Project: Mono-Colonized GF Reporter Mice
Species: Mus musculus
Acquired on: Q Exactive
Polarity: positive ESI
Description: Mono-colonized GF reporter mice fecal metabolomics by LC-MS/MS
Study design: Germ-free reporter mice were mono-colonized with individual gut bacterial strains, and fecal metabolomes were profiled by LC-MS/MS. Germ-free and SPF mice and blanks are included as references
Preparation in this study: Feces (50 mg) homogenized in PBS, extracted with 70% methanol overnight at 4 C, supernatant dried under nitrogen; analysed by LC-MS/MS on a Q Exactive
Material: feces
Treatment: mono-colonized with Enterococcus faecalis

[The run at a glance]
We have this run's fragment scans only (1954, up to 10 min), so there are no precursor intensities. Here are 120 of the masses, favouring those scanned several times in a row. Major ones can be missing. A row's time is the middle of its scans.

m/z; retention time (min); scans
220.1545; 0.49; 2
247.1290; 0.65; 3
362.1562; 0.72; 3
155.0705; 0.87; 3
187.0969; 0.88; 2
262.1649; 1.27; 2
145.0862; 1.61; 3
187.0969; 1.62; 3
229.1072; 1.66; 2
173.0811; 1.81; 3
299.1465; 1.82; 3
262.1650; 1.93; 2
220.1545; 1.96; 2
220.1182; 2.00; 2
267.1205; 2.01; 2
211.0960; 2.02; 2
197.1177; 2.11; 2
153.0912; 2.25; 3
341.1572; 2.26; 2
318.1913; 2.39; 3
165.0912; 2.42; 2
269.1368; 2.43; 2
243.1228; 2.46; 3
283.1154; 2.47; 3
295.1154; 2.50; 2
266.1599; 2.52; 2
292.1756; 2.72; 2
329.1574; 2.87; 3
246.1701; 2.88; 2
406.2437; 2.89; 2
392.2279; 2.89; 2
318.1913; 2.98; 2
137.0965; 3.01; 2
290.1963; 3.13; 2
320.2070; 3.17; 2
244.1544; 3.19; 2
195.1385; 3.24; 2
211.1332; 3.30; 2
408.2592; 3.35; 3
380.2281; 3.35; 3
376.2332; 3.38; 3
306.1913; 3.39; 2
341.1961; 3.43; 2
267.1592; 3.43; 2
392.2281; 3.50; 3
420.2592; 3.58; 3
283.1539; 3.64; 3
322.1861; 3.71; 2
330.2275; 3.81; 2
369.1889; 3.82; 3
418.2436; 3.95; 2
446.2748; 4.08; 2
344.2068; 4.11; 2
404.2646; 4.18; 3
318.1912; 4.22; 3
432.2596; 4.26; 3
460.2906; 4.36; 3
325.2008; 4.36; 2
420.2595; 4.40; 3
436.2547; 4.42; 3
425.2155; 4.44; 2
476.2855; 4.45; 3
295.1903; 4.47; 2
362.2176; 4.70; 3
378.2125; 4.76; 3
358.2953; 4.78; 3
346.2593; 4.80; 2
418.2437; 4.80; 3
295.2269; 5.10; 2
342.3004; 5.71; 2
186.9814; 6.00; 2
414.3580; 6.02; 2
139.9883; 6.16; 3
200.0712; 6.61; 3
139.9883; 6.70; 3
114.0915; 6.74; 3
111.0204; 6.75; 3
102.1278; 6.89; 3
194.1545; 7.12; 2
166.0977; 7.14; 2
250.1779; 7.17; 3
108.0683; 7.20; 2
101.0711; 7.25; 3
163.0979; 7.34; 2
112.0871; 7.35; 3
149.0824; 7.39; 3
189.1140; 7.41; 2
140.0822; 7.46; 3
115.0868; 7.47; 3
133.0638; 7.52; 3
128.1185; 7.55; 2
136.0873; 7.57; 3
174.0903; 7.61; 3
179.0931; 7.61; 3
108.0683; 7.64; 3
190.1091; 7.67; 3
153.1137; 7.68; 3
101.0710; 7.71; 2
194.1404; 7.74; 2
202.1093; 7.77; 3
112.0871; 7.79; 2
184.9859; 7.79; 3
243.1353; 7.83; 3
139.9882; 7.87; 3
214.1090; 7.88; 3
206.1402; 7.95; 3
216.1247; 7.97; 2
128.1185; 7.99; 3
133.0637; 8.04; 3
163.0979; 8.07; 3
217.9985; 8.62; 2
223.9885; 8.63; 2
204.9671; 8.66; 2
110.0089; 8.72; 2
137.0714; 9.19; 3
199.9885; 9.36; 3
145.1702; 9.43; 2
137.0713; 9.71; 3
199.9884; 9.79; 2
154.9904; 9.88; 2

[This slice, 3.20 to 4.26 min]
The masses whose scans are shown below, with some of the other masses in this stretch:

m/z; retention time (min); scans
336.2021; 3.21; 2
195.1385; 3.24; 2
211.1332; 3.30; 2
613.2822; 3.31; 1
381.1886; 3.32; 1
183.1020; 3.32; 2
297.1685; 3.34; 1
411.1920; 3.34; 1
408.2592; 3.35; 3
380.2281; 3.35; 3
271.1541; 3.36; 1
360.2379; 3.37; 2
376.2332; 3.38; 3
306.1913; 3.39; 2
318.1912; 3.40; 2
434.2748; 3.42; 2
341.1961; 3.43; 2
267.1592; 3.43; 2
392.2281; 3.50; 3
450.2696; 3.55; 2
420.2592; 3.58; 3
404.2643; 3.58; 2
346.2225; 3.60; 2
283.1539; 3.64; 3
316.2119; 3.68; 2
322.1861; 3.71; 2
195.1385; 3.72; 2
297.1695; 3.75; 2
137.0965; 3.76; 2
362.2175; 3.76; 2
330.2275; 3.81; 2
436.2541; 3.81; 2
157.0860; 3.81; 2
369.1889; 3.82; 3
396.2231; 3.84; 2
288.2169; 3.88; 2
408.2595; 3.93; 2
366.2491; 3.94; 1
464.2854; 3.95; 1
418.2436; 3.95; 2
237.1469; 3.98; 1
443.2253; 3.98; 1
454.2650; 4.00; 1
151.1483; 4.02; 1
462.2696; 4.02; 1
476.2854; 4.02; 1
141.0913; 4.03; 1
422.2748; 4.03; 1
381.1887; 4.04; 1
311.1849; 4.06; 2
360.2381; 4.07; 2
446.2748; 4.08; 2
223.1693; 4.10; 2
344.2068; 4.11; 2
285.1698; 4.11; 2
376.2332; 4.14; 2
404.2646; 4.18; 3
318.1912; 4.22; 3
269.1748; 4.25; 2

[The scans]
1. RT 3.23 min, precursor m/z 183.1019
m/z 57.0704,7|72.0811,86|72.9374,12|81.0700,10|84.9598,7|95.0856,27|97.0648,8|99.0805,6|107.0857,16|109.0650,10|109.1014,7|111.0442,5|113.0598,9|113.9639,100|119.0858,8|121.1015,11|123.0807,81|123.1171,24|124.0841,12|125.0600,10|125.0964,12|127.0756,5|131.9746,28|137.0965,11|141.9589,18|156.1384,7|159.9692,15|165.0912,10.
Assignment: Likely formula C10H14O3 ([M+H]+, ion C10H15O3+). Much of the strong signal is not assigned to this ion.

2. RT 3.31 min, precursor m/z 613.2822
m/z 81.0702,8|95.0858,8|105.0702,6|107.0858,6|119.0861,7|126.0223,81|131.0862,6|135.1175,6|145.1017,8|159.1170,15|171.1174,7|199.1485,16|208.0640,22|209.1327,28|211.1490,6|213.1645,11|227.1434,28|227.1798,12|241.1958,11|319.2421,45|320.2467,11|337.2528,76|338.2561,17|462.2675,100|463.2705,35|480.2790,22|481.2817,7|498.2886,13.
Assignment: Tentatively 3-Sulfocholyltaurine, CC(CCC(=O)NCCS(=O)(=O)O)C1CCC2C3C(O)CC4CC(OS(=O)(=O)O)CCC4(C)C3CC(O)C12C or a related isomer (C26H45NO10S2, [M+NH4]+). Likely class: Steroids and steroid derivatives.
Possible structures for C26H45NO10S2 [M+NH4]+ (probability): 0.26 3-Sulfocholyltaurine, CC(CCC(=O)NCCS(=O)(=O)O)C1CCC2C3C(O)CC4CC(OS(=O)(=O)O)CCC4(C)C3CC(O)C12C; 0.16 CC(CCC(=O)NCCS(=O)(=O)O)C1CCC2C3C(OS(=O)(=O)O)CC4CC(O)CCC4(C)C3CC(O)C12C; 0.58 other
Annotated peaks: 480.2790 C22H42NO10+; 241.1958 C18H25+; 227.1798 C17H23+; 227.1434 C16H19O+; 213.1645 C16H21+; 211.1490 C16H19+; 208.0640 C7H14NO4S+; 199.1485 C15H19+; 171.1174 C13H15+; 159.1170 C12H15+; 145.1017 C11H13+; 135.1175 C10H15+; 131.0862 C10H11+; 126.0223 C2H8NO3S+; 119.0861 C9H11+; 107.0858 C8H11+; 105.0702 C8H9+; 95.0858 C7H11+; 81.0702 C6H9+

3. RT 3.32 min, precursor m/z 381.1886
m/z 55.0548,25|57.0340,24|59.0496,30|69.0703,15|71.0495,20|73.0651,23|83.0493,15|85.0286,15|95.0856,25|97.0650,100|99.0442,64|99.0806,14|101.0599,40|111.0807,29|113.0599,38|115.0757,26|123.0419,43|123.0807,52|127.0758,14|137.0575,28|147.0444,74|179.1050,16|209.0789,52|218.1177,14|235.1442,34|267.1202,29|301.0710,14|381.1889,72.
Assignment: Ion formula probably C18H30NaO7+.
Annotated peaks: 381.1889 C18H30NaO7+ (precursor); 267.1202 C12H20NaO5+; 209.0789 C9H14NaO4+; 179.1050 C9H16NaO2+; 147.0444 C9H7O2+; 137.0575 C6H10NaO2+; 127.0758 C7H11O2+; 123.0419 C5H8NaO2+; 115.0757 C6H11O2+; 113.0599 C6H9O2+; 111.0807 C7H11O+; 101.0599 C5H9O2+; 99.0806 C6H11O+; 99.0442 C5H7O2+; 97.0650 C6H9O+; 95.0856 C7H11+; 85.0286 C4H5O2+; 83.0493 C5H7O+; 73.0651 C4H9O+; 71.0495 C4H7O+; 69.0703 C5H9+; 59.0496 C3H7O+; 57.0340 C3H5O+; 55.0548 C4H7+

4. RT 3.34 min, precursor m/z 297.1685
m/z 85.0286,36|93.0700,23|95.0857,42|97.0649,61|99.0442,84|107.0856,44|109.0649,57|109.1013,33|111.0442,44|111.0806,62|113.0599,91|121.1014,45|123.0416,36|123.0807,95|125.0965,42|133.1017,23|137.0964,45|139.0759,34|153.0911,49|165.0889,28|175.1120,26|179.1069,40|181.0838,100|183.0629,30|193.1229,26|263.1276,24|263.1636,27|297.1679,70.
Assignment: Low-mass fragments fit 133.1017 C10H13+, 125.0965 C8H13O+, 111.0442 C6H7O2+, 109.1013 C8H13+, 107.0856 C8H11+, 95.0857 C7H11+, 93.0700 C7H9+, 85.0286 C4H5O2+. No confident formula. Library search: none.

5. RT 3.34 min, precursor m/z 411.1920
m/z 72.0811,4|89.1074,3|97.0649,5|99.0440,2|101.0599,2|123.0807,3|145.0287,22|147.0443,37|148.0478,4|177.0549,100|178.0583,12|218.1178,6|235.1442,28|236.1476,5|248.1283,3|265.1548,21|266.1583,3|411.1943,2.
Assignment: Likely COc1cc(C=CC(=O)NCCCCNC(=O)C=Cc2ccc(O)cc2)ccc1O (C23H26N2O5, [M+H]+). Likely class: Cinnamic acids and derivatives.
Possible structures for C23H26N2O5 [M+H]+ (probability): 0.71 COc1cc(C=CC(=O)NCCCCNC(=O)C=Cc2ccc(O)cc2)ccc1O; 0.04 Coumaroyl feruloylputrescine, COc1cc(C=CC(=O)N(CCCCN)C(=O)C=Cc2ccc(O)cc2)ccc1O; 0.25 other
Annotated peaks: 411.1943 C23H27N2O5+ (precursor); 265.1548 C14H21N2O3+; 235.1442 C13H19N2O2+ (*NCCCCNC(=O)C=Cc1ccc(O)cc1); 218.1178 C13H16NO2+ (*CCCCNC(=O)C=Cc1ccc(O)cc1); 177.0549 C10H9O3+ feruloyl acylium; 147.0443 C9H7O2+ coumaroyl acylium; 145.0287 C9H5O2+; 97.0649 C6H9O+

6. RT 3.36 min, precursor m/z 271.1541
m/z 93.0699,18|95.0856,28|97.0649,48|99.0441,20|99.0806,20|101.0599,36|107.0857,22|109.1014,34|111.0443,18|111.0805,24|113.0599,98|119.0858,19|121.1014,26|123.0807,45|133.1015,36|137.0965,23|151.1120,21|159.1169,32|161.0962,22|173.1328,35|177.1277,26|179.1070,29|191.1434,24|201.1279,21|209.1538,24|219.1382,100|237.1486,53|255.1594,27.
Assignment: Ion formula C14H23O5+; adduct and structure open.
Annotated peaks: 209.1538 C13H21O2+; 191.1434 C13H19O+; 179.1070 C11H15O2+; 177.1277 C12H17O+; 173.1328 C13H17+; 161.0962 C11H13O+; 159.1169 C12H15+; 151.1120 C10H15O+; 133.1015 C10H13+; 119.0858 C9H11+; 113.0599 C6H9O2+; 111.0805 C7H11O+; 111.0443 C6H7O2+; 109.1014 C8H13+; 107.0857 C8H11+; 101.0599 C5H9O2+; 99.0806 C6H11O+; 99.0441 C5H7O2+; 97.0649 C6H9O+; 95.0856 C7H11+; 93.0699 C7H9+

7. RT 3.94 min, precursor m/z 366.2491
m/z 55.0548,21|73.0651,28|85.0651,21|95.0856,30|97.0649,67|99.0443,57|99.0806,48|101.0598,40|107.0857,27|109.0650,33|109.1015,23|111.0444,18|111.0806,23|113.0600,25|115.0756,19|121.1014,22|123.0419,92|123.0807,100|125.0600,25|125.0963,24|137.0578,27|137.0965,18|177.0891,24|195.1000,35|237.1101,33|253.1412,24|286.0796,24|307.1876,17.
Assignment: Likely formula C17H32O7 ([M+NH4]+, ion C17H36NO7+). A better scan would help confirm this.
Annotated peaks: 125.0963 C8H13O+; 125.0600 C7H9O2+; 115.0756 C6H11O2+; 113.0600 C6H9O2+; 111.0806 C7H11O+; 111.0444 C6H7O2+; 109.1015 C8H13+; 109.0650 C7H9O+; 107.0857 C8H11+; 101.0598 C5H9O2+; 99.0806 C6H11O+; 99.0443 C5H7O2+; 97.0649 C6H9O+; 95.0856 C7H11+; 85.0651 C5H9O+; 73.0651 C4H9O+; 55.0548 C4H7+

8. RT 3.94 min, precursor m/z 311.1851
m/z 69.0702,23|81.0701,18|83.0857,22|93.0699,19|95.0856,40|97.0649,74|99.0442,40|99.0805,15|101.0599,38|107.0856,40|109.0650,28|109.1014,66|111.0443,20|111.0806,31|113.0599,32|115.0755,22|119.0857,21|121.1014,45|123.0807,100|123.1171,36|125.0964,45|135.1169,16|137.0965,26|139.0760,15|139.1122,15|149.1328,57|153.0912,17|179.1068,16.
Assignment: Ion formula C17H27O5+; adduct and structure open. A better scan would help confirm this.
Annotated peaks: 179.1068 C11H15O2+; 153.0912 C9H13O2+; 149.1328 C11H17+; 139.1122 C9H15O+; 139.0760 C8H11O2+; 135.1169 C10H15+; 125.0964 C8H13O+; 123.1171 C9H15+; 119.0857 C9H11+; 115.0755 C6H11O2+; 113.0599 C6H9O2+; 111.0806 C7H11O+; 111.0443 C6H7O2+; 109.1014 C8H13+; 109.0650 C7H9O+; 107.0856 C8H11+; 101.0599 C5H9O2+; 99.0805 C6H11O+; 99.0442 C5H7O2+; 97.0649 C6H9O+; 95.0856 C7H11+; 93.0699 C7H9+; 83.0857 C6H11+; 81.0701 C6H9+; 69.0702 C5H9+

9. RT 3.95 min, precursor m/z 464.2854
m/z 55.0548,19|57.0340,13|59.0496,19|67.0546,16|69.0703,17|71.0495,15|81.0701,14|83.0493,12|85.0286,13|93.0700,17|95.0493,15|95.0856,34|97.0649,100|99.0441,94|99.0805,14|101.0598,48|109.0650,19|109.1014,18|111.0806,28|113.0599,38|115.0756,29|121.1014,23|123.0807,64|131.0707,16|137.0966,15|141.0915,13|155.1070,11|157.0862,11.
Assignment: Likely formula C22H38O9 ([M+NH4]+, ion C22H42NO9+).
Annotated peaks: 157.0862 C8H13O3+; 155.1070 C9H15O2+; 141.0915 C8H13O2+; 131.0707 C6H11O3+; 115.0756 C6H11O2+; 113.0599 C6H9O2+; 111.0806 C7H11O+; 109.1014 C8H13+; 109.0650 C7H9O+; 101.0598 C5H9O2+; 99.0805 C6H11O+; 99.0441 C5H7O2+; 97.0649 C6H9O+; 95.0856 C7H11+; 95.0493 C6H7O+; 93.0700 C7H9+; 85.0286 C4H5O2+; 83.0493 C5H7O+; 81.0701 C6H9+; 71.0495 C4H7O+; 69.0703 C5H9+; 67.0546 C5H7+; 59.0496 C3H7O+; 57.0340 C3H5O+; 55.0548 C4H7+

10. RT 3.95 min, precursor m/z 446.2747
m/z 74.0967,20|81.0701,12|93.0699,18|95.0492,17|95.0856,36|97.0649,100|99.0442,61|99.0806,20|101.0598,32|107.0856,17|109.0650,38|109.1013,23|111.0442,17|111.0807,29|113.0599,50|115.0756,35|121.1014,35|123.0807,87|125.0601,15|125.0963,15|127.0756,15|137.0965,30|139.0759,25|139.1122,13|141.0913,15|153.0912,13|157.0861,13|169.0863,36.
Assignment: Likely formula C22H36O8 ([M+NH4]+, ion C22H40NO8+).
Annotated peaks: 169.0863 C9H13O3+; 157.0861 C8H13O3+; 153.0912 C9H13O2+; 141.0913 C8H13O2+; 139.1122 C9H15O+; 139.0759 C8H11O2+; 127.0756 C7H11O2+; 125.0963 C8H13O+; 125.0601 C7H9O2+; 115.0756 C6H11O2+; 113.0599 C6H9O2+; 111.0807 C7H11O+; 111.0442 C6H7O2+; 109.1013 C8H13+; 109.0650 C7H9O+; 107.0856 C8H11+; 101.0598 C5H9O2+; 99.0806 C6H11O+; 99.0442 C5H7O2+; 97.0649 C6H9O+; 95.0856 C7H11+; 95.0492 C6H7O+; 93.0699 C7H9+; 81.0701 C6H9+

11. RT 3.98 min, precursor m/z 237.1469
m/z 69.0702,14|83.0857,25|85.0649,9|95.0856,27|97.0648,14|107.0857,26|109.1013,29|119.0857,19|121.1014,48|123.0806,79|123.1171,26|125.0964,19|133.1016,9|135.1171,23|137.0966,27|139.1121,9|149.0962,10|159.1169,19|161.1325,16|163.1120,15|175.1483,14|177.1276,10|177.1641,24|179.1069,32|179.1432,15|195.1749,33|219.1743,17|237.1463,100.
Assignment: Likely formula C12H22O3 ([M+Na]+, ion C12H22NaO3+). Another ion of the same compound would help confirm this.
Annotated peaks: 237.1463 C12H22NaO3+ (precursor); 179.1432 C12H19O+; 177.1276 C12H17O+; 163.1120 C11H15O+; 161.1325 C12H17+; 159.1169 C12H15+; 149.0962 C10H13O+; 139.1121 C9H15O+; 135.1171 C10H15+; 133.1016 C10H13+; 125.0964 C8H13O+; 123.1171 C9H15+; 119.0857 C9H11+; 109.1013 C8H13+; 107.0857 C8H11+; 97.0648 C6H9O+; 95.0856 C7H11+; 85.0649 C5H9O+; 83.0857 C6H11+; 69.0702 C5H9+

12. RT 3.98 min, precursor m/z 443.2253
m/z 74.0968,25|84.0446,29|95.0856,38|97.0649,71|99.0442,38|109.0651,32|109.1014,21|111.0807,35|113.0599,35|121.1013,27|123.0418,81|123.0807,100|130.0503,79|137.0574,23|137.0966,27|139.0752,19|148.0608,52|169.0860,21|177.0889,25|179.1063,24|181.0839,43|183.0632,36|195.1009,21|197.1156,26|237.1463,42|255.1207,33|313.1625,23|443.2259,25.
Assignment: Low-mass fragments fit 130.0503 C5H8NO3+, 111.0807 C7H11O+, 109.1014 C8H13+, 109.0651 C7H9O+, 95.0856 C7H11+, 84.0446 C4H6NO+, 74.0968 C4H12N+. Often a marker: 84.0446 (glutamate or glutamine fragment); isomers are possible. No confident formula. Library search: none.

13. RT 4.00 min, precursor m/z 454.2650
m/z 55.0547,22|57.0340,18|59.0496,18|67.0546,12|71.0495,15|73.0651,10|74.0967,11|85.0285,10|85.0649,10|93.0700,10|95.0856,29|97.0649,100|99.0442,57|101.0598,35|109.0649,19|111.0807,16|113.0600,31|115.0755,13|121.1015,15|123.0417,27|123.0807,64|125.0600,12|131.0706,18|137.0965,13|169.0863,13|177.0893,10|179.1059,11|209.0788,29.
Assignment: Likely formula C20H36O10 ([M+NH4]+, ion C20H40NO10+).
Annotated peaks: 169.0863 C9H13O3+; 131.0706 C6H11O3+; 125.0600 C7H9O2+; 115.0755 C6H11O2+; 113.0600 C6H9O2+; 111.0807 C7H11O+; 109.0649 C7H9O+; 101.0598 C5H9O2+; 99.0442 C5H7O2+; 97.0649 C6H9O+; 95.0856 C7H11+; 93.0700 C7H9+; 85.0649 C5H9O+; 85.0285 C4H5O2+; 73.0651 C4H9O+; 71.0495 C4H7O+; 67.0546 C5H7+; 59.0496 C3H7O+; 57.0340 C3H5O+; 55.0547 C4H7+

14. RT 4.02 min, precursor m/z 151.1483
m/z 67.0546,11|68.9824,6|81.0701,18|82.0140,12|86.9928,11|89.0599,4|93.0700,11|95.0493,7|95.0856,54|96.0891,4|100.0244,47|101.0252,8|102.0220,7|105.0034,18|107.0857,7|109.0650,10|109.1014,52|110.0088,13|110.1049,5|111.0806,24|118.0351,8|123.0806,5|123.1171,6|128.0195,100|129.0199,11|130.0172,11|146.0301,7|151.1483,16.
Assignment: Ion formula C11H19+; adduct and structure open. Much of the strong signal is not assigned to this ion.

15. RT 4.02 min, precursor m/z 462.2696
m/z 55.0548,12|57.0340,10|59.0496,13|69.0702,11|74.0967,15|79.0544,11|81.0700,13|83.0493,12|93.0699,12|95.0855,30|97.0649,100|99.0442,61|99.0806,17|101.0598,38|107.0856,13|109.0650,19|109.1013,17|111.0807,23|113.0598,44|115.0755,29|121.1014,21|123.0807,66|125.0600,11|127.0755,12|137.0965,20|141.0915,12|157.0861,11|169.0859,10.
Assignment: Candidate ion formulas, none certain: C22H40NO9+, score 0.75. If C22H40NO9+: peaks explained: 169.0859 C9H13O3+, 157.0861 C8H13O3+, 141.0915 C8H13O2+, 127.0755 C7H11O2+, 125.0600 C7H9O2+, 115.0755 C6H11O2+, 113.0598 C6H9O2+, 111.0807 C7H11O+, 109.1013 C8H13+, 109.0650 C7H9O+, 107.0856 C8H11+, 101.0598 C5H9O2+, 99.0806 C6H11O+, 99.0442 C5H7O2+, 97.0649 C6H9O+, 95.0855 C7H11+, 93.0699 C7H9+, 83.0493 C5H7O+, 81.0700 C6H9+, 79.0544 C6H7+, 69.0702 C5H9+, 59.0496 C3H7O+, 57.0340 C3H5O+, 55.0548 C4H7+. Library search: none.

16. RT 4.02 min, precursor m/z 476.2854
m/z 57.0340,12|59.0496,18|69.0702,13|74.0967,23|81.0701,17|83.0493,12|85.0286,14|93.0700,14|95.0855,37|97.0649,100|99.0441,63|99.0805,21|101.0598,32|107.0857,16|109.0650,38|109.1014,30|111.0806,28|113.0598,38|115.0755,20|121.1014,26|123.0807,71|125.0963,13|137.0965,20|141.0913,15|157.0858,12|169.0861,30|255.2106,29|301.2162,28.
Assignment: Ion formula probably C23H42NO9+.
Annotated peaks: 301.2162 C20H29O2+; 255.2106 C19H27+; 169.0861 C9H13O3+; 157.0858 C8H13O3+; 141.0913 C8H13O2+; 125.0963 C8H13O+; 115.0755 C6H11O2+; 113.0598 C6H9O2+; 111.0806 C7H11O+; 109.1014 C8H13+; 109.0650 C7H9O+; 107.0857 C8H11+; 101.0598 C5H9O2+; 99.0805 C6H11O+; 99.0441 C5H7O2+; 97.0649 C6H9O+; 95.0855 C7H11+; 93.0700 C7H9+; 85.0286 C4H5O2+; 83.0493 C5H7O+; 81.0701 C6H9+; 69.0702 C5H9+; 59.0496 C3H7O+; 57.0340 C3H5O+

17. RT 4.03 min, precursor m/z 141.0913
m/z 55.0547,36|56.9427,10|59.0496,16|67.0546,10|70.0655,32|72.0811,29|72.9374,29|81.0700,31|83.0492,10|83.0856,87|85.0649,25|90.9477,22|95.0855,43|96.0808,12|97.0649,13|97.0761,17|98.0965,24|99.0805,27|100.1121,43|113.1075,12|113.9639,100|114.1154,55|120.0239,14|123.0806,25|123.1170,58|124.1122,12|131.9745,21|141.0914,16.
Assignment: Neutral losses: C2H2O to 99.0805, CH2O2 to 95.0855, C2H4O2 to 81.0700. Low-mass fragments fit 97.0761 C5H9N2+, 96.0808 C6H10N+, 95.0855 C7H11+, 83.0856 C6H11+, 81.0700 C6H9+, 72.0811 C4H10N+, 70.0655 C4H8N+, 67.0546 C5H7+, 59.0496 C3H7O+, 55.0547 C4H7+. Often a marker: 70.0655 (proline immonium); isomers are possible. No confident formula. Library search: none.

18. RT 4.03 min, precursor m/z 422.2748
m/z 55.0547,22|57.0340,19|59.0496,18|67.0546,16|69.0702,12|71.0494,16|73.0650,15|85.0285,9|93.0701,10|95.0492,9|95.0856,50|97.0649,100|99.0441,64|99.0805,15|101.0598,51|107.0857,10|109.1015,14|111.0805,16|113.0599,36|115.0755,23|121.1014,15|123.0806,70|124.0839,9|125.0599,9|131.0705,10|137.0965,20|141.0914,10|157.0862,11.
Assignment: Likely formula C20H36O8 ([M+NH4]+, ion C20H40NO8+).
Annotated peaks: 157.0862 C8H13O3+; 141.0914 C8H13O2+; 131.0705 C6H11O3+; 125.0599 C7H9O2+; 115.0755 C6H11O2+; 113.0599 C6H9O2+; 111.0805 C7H11O+; 109.1015 C8H13+; 107.0857 C8H11+; 101.0598 C5H9O2+; 99.0805 C6H11O+; 99.0441 C5H7O2+; 97.0649 C6H9O+; 95.0856 C7H11+; 95.0492 C6H7O+; 93.0701 C7H9+; 85.0285 C4H5O2+; 73.0650 C4H9O+; 71.0494 C4H7O+; 69.0702 C5H9+; 67.0546 C5H7+; 59.0496 C3H7O+; 57.0340 C3H5O+; 55.0547 C4H7+

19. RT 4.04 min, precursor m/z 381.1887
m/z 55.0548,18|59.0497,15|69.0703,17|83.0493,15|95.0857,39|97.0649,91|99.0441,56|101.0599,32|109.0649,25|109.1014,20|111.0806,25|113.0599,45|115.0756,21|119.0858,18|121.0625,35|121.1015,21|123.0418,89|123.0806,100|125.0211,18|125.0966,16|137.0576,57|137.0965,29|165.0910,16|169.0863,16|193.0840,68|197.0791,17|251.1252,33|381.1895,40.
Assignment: Ion formula probably C18H30NaO7+.
Annotated peaks: 381.1895 C18H30NaO7+ (precursor); 251.1252 C12H20NaO4+; 197.0791 C8H14NaO4+; 193.0840 C9H14NaO3+; 169.0863 C9H13O3+; 165.0910 C10H13O2+; 137.0576 C6H10NaO2+; 125.0966 C8H13O+; 125.0211 C4H6NaO3+; 123.0418 C5H8NaO2+; 121.0625 C6H10NaO+; 119.0858 C9H11+; 115.0756 C6H11O2+; 113.0599 C6H9O2+; 111.0806 C7H11O+; 109.1014 C8H13+; 109.0649 C7H9O+; 101.0599 C5H9O2+; 99.0441 C5H7O2+; 97.0649 C6H9O+; 95.0857 C7H11+; 83.0493 C5H7O+; 69.0703 C5H9+; 59.0497 C3H7O+; 55.0548 C4H7+

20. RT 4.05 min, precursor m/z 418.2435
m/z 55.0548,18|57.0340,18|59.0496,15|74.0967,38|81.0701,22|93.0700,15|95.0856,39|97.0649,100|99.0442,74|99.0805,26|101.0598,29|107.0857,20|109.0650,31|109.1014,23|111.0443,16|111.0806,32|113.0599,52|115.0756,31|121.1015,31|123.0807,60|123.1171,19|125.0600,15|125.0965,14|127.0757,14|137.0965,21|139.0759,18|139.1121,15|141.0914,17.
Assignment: Ion formula probably C20H36NO8+.
Annotated peaks: 141.0914 C8H13O2+; 139.1121 C9H15O+; 139.0759 C8H11O2+; 127.0757 C7H11O2+; 125.0965 C8H13O+; 125.0600 C7H9O2+; 123.1171 C9H15+; 115.0756 C6H11O2+; 113.0599 C6H9O2+; 111.0806 C7H11O+; 111.0443 C6H7O2+; 109.1014 C8H13+; 109.0650 C7H9O+; 107.0857 C8H11+; 101.0598 C5H9O2+; 99.0805 C6H11O+; 99.0442 C5H7O2+; 97.0649 C6H9O+; 95.0856 C7H11+; 93.0700 C7H9+; 81.0701 C6H9+; 59.0496 C3H7O+; 57.0340 C3H5O+; 55.0548 C4H7+

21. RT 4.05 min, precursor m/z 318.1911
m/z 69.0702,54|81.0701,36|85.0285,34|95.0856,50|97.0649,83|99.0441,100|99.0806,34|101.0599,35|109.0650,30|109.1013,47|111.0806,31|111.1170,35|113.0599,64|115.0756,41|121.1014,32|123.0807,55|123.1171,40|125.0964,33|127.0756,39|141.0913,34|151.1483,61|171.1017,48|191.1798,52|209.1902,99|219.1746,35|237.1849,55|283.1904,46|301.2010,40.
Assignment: Ion formula probably C15H28NO6+. A better scan would help confirm this.
Annotated peaks: 209.1902 C14H25O+; 191.1798 C14H23+; 171.1017 C9H15O3+; 151.1483 C11H19+; 141.0913 C8H13O2+; 127.0756 C7H11O2+; 125.0964 C8H13O+; 123.1171 C9H15+; 115.0756 C6H11O2+; 113.0599 C6H9O2+; 111.1170 C8H15+; 111.0806 C7H11O+; 109.1013 C8H13+; 109.0650 C7H9O+; 101.0599 C5H9O2+; 99.0806 C6H11O+; 99.0441 C5H7O2+; 97.0649 C6H9O+; 95.0856 C7H11+; 85.0285 C4H5O2+; 81.0701 C6H9+; 69.0702 C5H9+

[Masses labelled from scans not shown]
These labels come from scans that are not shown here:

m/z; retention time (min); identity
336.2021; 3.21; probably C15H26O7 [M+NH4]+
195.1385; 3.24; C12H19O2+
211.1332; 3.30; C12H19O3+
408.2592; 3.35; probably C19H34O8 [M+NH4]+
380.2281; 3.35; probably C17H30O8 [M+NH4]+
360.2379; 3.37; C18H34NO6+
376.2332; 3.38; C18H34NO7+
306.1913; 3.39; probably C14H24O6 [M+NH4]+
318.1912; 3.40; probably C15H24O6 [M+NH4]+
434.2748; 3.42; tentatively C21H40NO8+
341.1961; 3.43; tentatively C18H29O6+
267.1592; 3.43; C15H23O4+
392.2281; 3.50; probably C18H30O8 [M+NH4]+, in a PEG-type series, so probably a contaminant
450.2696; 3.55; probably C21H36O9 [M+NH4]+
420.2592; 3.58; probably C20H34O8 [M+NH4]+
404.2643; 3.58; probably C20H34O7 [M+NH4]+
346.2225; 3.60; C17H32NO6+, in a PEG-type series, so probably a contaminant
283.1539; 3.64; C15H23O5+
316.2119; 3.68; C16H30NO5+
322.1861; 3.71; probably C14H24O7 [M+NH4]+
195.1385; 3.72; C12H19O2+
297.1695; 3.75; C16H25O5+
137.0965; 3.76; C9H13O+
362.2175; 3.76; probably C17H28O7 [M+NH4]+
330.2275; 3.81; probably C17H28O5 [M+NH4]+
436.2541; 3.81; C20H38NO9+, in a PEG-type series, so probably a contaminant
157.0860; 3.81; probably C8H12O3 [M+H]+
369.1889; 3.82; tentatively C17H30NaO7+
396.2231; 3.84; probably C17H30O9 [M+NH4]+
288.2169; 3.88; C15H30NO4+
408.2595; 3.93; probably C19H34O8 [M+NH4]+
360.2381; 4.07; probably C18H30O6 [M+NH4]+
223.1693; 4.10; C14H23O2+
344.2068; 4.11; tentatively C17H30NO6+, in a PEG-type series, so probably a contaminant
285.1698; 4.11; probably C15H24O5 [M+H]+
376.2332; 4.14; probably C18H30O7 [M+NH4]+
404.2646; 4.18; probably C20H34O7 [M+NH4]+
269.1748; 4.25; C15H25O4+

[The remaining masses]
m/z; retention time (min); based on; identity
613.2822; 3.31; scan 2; tentatively 3-Sulfocholyltaurine or an isomer, C26H45NO10S2 [M+NH4]+
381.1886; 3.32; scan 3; tentatively C18H30NaO7+
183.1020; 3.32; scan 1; probably C10H14O3 [M+H]+ (the spectrum may be mixed), in a PEG-type series, so probably a contaminant
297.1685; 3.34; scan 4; unknown
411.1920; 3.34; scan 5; likely COc1cc(C=CC(=O)NCCCCNC(=O)C=Cc2ccc(O)cc2)ccc1O, C23H26N2O5 [M+H]+
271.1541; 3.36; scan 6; C14H23O5+, in a PEG-type series, so probably a contaminant
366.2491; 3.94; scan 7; probably C17H32O7 [M+NH4]+
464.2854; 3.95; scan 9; probably C22H38O9 [M+NH4]+
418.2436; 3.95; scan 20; tentatively C20H36NO8+
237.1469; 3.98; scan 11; probably C12H22O3 [M+Na]+
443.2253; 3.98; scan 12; unknown
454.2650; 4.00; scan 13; probably C20H36O10 [M+NH4]+
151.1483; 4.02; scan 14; probably C11H19+ (the spectrum may be mixed)
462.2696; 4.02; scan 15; unknown
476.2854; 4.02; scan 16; tentatively C23H42NO9+, in a PEG-type series, so probably a contaminant
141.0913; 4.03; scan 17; unknown
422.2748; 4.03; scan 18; probably C20H36O8 [M+NH4]+
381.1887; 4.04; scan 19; tentatively C18H30NaO7+
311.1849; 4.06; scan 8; probably C17H27O5+
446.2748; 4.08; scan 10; probably C22H36O8 [M+NH4]+
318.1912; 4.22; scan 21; tentatively C15H28NO6+